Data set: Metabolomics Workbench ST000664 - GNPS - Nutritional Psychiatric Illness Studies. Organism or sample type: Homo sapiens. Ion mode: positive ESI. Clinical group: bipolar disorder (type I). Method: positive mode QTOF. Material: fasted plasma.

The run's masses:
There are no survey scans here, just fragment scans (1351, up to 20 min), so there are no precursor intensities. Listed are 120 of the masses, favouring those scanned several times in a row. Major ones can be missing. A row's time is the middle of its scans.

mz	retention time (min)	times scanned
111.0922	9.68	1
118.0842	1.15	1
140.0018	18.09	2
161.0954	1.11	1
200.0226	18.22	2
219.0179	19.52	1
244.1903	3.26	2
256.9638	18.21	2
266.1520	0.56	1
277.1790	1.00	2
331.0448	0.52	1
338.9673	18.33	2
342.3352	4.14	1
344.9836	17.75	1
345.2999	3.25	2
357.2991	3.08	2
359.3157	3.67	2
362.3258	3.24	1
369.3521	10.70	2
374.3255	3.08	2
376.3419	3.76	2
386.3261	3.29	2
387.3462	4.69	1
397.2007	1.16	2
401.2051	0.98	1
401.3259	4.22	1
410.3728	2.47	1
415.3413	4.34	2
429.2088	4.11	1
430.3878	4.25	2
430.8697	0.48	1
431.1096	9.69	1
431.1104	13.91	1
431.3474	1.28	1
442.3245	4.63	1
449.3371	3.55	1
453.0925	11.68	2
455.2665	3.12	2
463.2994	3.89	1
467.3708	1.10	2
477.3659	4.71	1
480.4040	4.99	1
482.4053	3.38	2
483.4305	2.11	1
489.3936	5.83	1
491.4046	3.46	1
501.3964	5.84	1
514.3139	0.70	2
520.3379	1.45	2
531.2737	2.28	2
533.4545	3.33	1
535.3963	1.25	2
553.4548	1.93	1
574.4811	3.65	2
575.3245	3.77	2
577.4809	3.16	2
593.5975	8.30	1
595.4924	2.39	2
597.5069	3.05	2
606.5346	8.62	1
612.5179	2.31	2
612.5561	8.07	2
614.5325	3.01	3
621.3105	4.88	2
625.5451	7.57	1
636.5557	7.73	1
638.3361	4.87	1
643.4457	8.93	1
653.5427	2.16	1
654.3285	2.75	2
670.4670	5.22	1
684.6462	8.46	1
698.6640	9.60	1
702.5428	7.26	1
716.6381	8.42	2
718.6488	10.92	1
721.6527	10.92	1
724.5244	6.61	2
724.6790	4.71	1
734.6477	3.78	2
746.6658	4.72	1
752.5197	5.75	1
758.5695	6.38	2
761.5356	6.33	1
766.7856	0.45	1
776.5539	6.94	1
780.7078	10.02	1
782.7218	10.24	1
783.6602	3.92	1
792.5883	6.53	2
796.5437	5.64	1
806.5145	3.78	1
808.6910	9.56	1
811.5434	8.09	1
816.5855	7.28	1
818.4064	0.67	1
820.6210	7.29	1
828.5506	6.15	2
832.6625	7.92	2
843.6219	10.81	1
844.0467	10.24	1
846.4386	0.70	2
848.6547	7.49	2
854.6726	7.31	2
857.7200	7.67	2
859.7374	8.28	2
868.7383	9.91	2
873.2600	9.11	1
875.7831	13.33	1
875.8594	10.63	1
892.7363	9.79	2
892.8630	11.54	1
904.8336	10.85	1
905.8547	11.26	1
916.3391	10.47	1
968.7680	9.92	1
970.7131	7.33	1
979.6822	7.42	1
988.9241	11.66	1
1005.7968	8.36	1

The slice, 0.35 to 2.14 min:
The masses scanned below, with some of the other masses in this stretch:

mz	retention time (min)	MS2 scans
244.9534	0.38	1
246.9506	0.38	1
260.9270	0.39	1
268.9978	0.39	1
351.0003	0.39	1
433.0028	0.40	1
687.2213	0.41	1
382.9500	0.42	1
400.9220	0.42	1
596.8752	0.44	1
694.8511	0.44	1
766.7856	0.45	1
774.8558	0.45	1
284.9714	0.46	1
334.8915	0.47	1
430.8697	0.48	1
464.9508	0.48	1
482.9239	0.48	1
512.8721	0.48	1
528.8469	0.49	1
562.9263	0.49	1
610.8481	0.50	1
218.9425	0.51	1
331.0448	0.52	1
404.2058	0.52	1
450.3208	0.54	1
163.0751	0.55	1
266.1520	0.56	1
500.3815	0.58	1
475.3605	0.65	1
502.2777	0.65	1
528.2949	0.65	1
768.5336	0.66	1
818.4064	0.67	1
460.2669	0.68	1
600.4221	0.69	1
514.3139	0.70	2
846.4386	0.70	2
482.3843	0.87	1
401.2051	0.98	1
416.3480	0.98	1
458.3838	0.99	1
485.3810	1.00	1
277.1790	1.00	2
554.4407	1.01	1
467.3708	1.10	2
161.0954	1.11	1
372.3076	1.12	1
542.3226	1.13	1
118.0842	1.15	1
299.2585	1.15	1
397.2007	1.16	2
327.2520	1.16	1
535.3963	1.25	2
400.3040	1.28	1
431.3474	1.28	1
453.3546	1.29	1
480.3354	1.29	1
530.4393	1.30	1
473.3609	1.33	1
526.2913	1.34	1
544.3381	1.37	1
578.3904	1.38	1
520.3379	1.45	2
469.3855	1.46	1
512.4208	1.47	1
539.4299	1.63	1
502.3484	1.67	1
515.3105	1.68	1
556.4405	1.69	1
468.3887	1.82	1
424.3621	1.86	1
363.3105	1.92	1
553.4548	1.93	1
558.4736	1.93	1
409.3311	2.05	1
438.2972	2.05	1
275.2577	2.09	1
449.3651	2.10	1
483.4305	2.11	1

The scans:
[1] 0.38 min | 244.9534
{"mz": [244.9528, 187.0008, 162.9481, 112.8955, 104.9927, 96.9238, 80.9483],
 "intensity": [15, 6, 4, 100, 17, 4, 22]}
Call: Likely inorganic or metal-containing ion.

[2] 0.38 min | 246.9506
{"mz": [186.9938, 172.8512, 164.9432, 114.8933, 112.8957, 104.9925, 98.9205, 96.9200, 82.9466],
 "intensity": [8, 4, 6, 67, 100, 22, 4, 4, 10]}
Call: Likely inorganic or metal-containing ion.

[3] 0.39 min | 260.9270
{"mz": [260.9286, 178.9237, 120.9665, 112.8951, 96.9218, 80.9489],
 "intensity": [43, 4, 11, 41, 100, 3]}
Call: Likely inorganic or metal-containing ion.

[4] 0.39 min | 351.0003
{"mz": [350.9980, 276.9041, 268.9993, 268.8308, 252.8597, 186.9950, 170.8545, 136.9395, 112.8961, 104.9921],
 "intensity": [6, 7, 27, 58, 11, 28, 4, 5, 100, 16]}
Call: Likely inorganic or metal-containing ion.

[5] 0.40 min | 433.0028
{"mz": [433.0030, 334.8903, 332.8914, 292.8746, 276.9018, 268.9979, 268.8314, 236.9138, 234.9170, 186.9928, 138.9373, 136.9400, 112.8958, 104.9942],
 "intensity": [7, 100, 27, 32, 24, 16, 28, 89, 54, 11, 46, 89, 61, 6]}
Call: Likely inorganic or metal-containing ion.

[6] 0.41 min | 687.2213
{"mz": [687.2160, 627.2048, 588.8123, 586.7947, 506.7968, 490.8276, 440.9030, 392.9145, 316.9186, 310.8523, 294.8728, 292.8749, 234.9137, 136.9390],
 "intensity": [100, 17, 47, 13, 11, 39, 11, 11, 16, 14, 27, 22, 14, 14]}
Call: Losses from the precursor: C2H4O2 to 627.2048. No formula scored well. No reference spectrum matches.

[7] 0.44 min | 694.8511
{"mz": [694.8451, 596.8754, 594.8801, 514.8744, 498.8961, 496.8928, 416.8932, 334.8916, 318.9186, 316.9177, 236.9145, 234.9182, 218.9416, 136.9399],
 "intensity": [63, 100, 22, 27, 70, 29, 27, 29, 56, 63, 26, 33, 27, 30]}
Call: Likely inorganic or metal-containing ion.

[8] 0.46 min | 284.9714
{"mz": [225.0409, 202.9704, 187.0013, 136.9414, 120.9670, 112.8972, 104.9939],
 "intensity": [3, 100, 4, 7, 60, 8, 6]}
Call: Likely inorganic or metal-containing ion.

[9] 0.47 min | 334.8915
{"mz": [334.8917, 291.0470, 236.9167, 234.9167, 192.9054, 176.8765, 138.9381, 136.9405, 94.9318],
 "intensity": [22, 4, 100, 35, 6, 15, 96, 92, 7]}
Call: Likely inorganic or metal-containing ion.

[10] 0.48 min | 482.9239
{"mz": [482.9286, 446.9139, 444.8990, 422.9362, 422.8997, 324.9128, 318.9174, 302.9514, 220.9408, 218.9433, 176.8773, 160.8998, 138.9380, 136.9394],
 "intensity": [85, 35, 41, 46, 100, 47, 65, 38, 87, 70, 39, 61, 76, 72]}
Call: Likely inorganic or metal-containing ion. This scan alone may not settle the call.

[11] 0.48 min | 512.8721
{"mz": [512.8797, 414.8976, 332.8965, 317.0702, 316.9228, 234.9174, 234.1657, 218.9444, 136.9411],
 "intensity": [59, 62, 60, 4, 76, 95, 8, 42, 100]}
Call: Likely inorganic or metal-containing ion.

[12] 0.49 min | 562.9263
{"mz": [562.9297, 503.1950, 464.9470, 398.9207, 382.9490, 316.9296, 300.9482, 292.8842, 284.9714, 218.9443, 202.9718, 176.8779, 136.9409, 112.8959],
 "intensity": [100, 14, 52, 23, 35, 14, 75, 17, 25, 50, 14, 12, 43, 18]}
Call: Likely inorganic or metal-containing ion.

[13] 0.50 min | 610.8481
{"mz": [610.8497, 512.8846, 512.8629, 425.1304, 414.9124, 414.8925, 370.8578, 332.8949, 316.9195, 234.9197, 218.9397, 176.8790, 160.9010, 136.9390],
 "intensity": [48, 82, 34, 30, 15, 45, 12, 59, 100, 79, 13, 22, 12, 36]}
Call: Likely inorganic or metal-containing ion. This scan alone may not settle the call.

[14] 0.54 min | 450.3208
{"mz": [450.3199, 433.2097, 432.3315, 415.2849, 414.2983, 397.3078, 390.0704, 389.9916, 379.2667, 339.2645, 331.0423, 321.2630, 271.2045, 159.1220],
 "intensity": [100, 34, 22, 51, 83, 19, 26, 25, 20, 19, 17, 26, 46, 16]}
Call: Ion formula C26H44NO5+; adduct and structure open.

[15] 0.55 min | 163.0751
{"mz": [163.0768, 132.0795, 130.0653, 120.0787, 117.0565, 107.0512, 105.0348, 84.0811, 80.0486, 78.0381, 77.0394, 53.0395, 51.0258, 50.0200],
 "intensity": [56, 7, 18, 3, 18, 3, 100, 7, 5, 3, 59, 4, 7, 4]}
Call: Ion formula C10H11O2+; adduct and structure open. This scan alone may not settle the call.
Candidates, with the chance of each: Allyl benzoate, C=CCOC(=O)c1ccccc1 as [M+H]+: 0.28; Benzoylacetone, CC(=O)CC(=O)c1ccccc1 as [M+H]+: 0.06; cyclopropyl benzoate, O=C(OC1CC1)c1ccccc1 as [M+H]+: 0.04; 3-hydroxypropyl benzoate, O=C(OCCCO)c1ccccc1 as [M+H-H2O]+: 0.03; 2-hydroxypropyl benzoate, CC(O)COC(=O)c1ccccc1 as [M+H-H2O]+: 0.03; other: 0.56
Peak assignments: 163.0768: precursor; 105.0348: C7H5O+ (C3H6O lost); 77.0394: C6H5+ (C4H6O2 lost)

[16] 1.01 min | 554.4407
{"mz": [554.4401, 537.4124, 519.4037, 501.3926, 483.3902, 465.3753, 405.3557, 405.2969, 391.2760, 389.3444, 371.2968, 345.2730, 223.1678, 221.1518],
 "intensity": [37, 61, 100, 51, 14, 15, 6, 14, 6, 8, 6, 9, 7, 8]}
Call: Ion formula probably C32H60NO6+.
Candidates for C32H56O6 [M+NH4]+, with the chance of each: 2,3-bis(2-oxotetradecyl)but-2-enedioic acid, CCCCCCCCCCCCC(=O)CC(C(=O)O)=C(CC(=O)CCCCCCCCCCCC)C(=O)O: 0.06; CCCCCCC1CC(C2CCC(C(=O)O)C(O)C2)C(CCCCCC)CC1C1CCC(C(=O)O)C(O)C1: 0.04; other: 0.90
Peak assignments: 554.4401: precursor; 519.4037: C32H55O5+ (H2O + NH3 lost); 501.3926: C32H53O4+ (2 H2O + NH3 lost); 465.3753: C32H49O2+; 405.3557: C23H49O5+; 389.3444: C26H45O2+

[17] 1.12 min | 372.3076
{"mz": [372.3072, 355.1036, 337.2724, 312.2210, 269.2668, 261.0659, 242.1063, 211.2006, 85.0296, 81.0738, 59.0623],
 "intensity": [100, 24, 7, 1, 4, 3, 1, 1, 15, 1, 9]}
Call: Losses from the precursor: H2O + NH3 to 337.2724. By mass alone: 85.0296 C4H5O2+. No formula scored well. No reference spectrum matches.

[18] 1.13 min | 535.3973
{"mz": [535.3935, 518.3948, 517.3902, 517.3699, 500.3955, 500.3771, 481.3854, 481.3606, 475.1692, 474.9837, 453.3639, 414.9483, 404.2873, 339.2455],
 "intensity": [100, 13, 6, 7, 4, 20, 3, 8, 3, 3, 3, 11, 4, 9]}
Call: Losses from the precursor: H2O to 517.3902. No formula scored well. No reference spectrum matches.

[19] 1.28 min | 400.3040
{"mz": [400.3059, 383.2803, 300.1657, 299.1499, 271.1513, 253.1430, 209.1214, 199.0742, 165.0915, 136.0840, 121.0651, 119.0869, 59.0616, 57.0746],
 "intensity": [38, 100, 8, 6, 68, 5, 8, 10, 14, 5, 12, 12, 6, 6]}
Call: Ion formula probably C22H42NO5+. This scan alone may not settle the call.
Peak assignments: 400.3059: precursor; 383.2803: C22H39O5+ (NH3 lost); 165.0915: C10H13O2+; 121.0651: C8H9O+

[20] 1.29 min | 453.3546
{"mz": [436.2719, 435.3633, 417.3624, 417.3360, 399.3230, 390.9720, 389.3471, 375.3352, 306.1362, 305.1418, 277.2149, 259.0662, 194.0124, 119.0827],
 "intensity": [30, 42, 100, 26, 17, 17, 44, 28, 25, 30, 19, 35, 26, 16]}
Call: Losses from the precursor: 2 H2O to 417.3360, 3 H2O to 399.3230. No formula scored well. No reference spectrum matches.

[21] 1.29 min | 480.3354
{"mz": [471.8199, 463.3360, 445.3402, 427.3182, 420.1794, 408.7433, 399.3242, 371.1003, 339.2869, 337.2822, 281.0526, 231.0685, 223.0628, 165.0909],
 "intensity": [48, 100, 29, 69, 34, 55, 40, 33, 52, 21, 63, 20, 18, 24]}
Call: No formula scored well. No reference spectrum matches.

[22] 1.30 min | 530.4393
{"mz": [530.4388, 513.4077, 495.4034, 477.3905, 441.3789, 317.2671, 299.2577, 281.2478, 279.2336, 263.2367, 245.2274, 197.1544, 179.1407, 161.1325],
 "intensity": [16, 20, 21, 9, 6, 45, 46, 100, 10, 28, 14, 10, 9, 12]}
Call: Likely formula C30H56O6 ([M+NH4]+, ion C30H60NO6+).
Peak assignments: 530.4388: precursor; 495.4034: C30H55O5+ (H2O + NH3 lost); 299.2577: C18H35O3+; 281.2478: C18H33O2+; 279.2336: C18H31O2+; 263.2367: C18H31O+; 245.2274: C18H29+; 197.1544: C12H21O2+; 161.1325: C12H17+

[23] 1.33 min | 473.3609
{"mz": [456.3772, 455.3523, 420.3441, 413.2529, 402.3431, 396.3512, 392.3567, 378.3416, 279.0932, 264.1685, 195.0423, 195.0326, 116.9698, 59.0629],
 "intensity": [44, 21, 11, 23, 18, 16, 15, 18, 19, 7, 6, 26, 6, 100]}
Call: Losses from the precursor: H2O to 455.3523. No formula scored well. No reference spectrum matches.

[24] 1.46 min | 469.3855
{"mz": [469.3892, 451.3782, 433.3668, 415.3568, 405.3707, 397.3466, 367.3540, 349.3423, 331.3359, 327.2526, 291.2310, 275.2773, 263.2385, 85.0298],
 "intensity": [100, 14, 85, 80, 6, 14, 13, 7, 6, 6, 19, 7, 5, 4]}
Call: Likely formula C28H52O5 ([M+H]+, ion C28H53O5+).
Peak assignments: 469.3892: precursor; 451.3782: C28H51O4+ (H2O lost); 433.3668: C28H49O3+ (2 H2O lost); 415.3568: C28H47O2+ (3 H2O lost); 397.3466: C28H45O+; 331.3359: C24H43+; 327.2526: C19H35O4+; 263.2385: C18H31O+

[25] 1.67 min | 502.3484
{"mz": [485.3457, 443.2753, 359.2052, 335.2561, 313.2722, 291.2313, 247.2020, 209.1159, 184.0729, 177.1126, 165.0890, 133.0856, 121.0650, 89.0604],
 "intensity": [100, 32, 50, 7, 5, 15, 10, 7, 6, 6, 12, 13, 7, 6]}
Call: Losses from the precursor: C3H9N to 443.2753. By mass alone: 89.0604 C4H9O2+. No formula scored well. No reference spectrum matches.

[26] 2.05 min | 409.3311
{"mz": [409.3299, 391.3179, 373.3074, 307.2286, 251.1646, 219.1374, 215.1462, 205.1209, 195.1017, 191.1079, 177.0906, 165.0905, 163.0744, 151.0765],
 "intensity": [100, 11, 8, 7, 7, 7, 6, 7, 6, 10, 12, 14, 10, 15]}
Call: Ion formula probably C25H45O4+. This scan alone may not settle the call.

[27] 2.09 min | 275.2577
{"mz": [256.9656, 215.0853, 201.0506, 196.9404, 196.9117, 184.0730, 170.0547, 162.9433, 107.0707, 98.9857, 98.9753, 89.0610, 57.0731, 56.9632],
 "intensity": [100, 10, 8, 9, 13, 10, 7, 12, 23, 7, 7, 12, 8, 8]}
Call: By mass alone: 107.0707 C4H11O3+, 89.0610 C4H9O2+. No formula scored well. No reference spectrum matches.

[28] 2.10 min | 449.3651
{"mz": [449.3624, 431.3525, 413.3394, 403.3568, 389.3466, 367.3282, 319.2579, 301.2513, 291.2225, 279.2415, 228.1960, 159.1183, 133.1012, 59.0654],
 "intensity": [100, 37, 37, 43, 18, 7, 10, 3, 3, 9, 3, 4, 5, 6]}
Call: Ion formula probably C28H49O4+. This scan alone may not settle the call.
Candidates for C28H48O4 [M+H]+, with the chance of each: Typhasterol, CC(C)C(C)C(O)C(O)C(C)C1CCC2C3CC(=O)C4CC(O)CCC4(C)C3CCC12C: 0.21; CCCCOC(=O)CCC(C)C1CCC2C3C(O)CC4CC(O)CCC4(C)C3CCC12C: 0.06; CCCC1C(O)C2C3CCC(C(C)CCC(=O)OC)C3(C)CCC2C2(C)CCC(O)CC12: 0.03; CCOC(=O)CCC(C)C1CCC2C3C(O)C(CC)C4CC(O)CCC4(C)C3CCC12C: 0.03; other: 0.67
Peak assignments: 449.3624: precursor; 431.3525: C28H47O3+ (H2O lost); 403.3568: C27H47O2+ (CH2O2 lost); 301.2513: C21H33O+; 159.1183: C12H15+; 133.1012: C10H13+

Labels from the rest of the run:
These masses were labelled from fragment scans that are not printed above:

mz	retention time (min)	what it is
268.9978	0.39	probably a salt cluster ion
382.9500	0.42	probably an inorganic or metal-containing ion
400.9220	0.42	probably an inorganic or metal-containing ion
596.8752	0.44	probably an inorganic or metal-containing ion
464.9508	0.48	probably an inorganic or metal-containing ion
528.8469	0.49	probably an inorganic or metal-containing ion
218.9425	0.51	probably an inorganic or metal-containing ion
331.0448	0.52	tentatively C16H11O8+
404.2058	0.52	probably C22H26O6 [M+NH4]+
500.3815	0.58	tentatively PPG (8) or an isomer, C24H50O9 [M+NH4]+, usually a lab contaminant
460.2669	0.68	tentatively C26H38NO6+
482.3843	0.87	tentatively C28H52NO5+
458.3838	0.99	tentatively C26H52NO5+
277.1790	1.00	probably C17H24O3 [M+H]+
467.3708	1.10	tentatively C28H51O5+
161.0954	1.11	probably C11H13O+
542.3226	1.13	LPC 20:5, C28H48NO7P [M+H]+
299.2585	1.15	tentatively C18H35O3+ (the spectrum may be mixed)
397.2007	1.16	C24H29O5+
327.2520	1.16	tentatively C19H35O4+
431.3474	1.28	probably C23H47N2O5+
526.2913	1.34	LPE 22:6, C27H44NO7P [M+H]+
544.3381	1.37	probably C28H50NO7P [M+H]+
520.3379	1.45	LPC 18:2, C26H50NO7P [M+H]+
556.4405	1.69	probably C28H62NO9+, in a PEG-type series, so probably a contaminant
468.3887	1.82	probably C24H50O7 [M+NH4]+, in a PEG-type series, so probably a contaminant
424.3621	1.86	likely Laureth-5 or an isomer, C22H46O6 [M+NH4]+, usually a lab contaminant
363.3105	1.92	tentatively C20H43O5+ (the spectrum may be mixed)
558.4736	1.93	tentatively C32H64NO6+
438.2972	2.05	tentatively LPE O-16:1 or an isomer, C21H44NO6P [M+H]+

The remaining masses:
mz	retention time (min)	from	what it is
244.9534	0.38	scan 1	probably an inorganic or metal-containing ion
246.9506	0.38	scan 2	probably an inorganic or metal-containing ion
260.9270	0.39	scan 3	probably an inorganic or metal-containing ion
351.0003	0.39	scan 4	probably an inorganic or metal-containing ion
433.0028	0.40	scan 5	probably an inorganic or metal-containing ion
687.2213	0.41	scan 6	unlabelled
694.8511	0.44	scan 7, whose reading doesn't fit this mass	unlabelled
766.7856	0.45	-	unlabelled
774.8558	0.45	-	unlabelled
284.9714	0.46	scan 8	probably an inorganic or metal-containing ion
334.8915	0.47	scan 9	probably an inorganic or metal-containing ion
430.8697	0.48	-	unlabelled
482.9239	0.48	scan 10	probably an inorganic or metal-containing ion
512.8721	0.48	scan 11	probably an inorganic or metal-containing ion
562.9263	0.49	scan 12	probably an inorganic or metal-containing ion
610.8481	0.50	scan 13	probably an inorganic or metal-containing ion
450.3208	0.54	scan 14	probably C26H44NO5+
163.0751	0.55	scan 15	probably C10H11O2+
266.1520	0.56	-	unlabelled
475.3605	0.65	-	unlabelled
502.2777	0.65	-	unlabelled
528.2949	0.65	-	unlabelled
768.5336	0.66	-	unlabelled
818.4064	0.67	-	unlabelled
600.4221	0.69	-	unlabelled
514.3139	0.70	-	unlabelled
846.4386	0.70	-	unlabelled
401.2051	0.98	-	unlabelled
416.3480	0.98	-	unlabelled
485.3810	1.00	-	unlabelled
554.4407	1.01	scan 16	tentatively C32H60NO6+
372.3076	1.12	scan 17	unlabelled
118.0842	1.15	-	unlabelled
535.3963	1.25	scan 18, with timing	probably [M+Na]+ of the molecule that gives 530.4393 (C30H56O6)
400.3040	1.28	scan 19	tentatively C22H42NO5+
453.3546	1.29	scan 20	unlabelled
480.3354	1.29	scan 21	unlabelled
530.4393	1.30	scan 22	probably C30H56O6 [M+NH4]+
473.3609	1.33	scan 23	unlabelled
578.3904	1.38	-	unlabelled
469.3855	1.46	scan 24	probably C28H52O5 [M+H]+
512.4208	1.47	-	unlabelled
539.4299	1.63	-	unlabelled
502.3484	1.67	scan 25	unlabelled
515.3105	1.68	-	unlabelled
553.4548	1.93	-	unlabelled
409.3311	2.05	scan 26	tentatively C25H45O4+
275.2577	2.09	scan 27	unlabelled
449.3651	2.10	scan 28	tentatively C28H49O4+
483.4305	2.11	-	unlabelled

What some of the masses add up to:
- At 1.30 min, 2 masses probably come from one molecule, C30H56O6: 530.4393 [M+NH4]+ and 535.3963 [M+Na]+.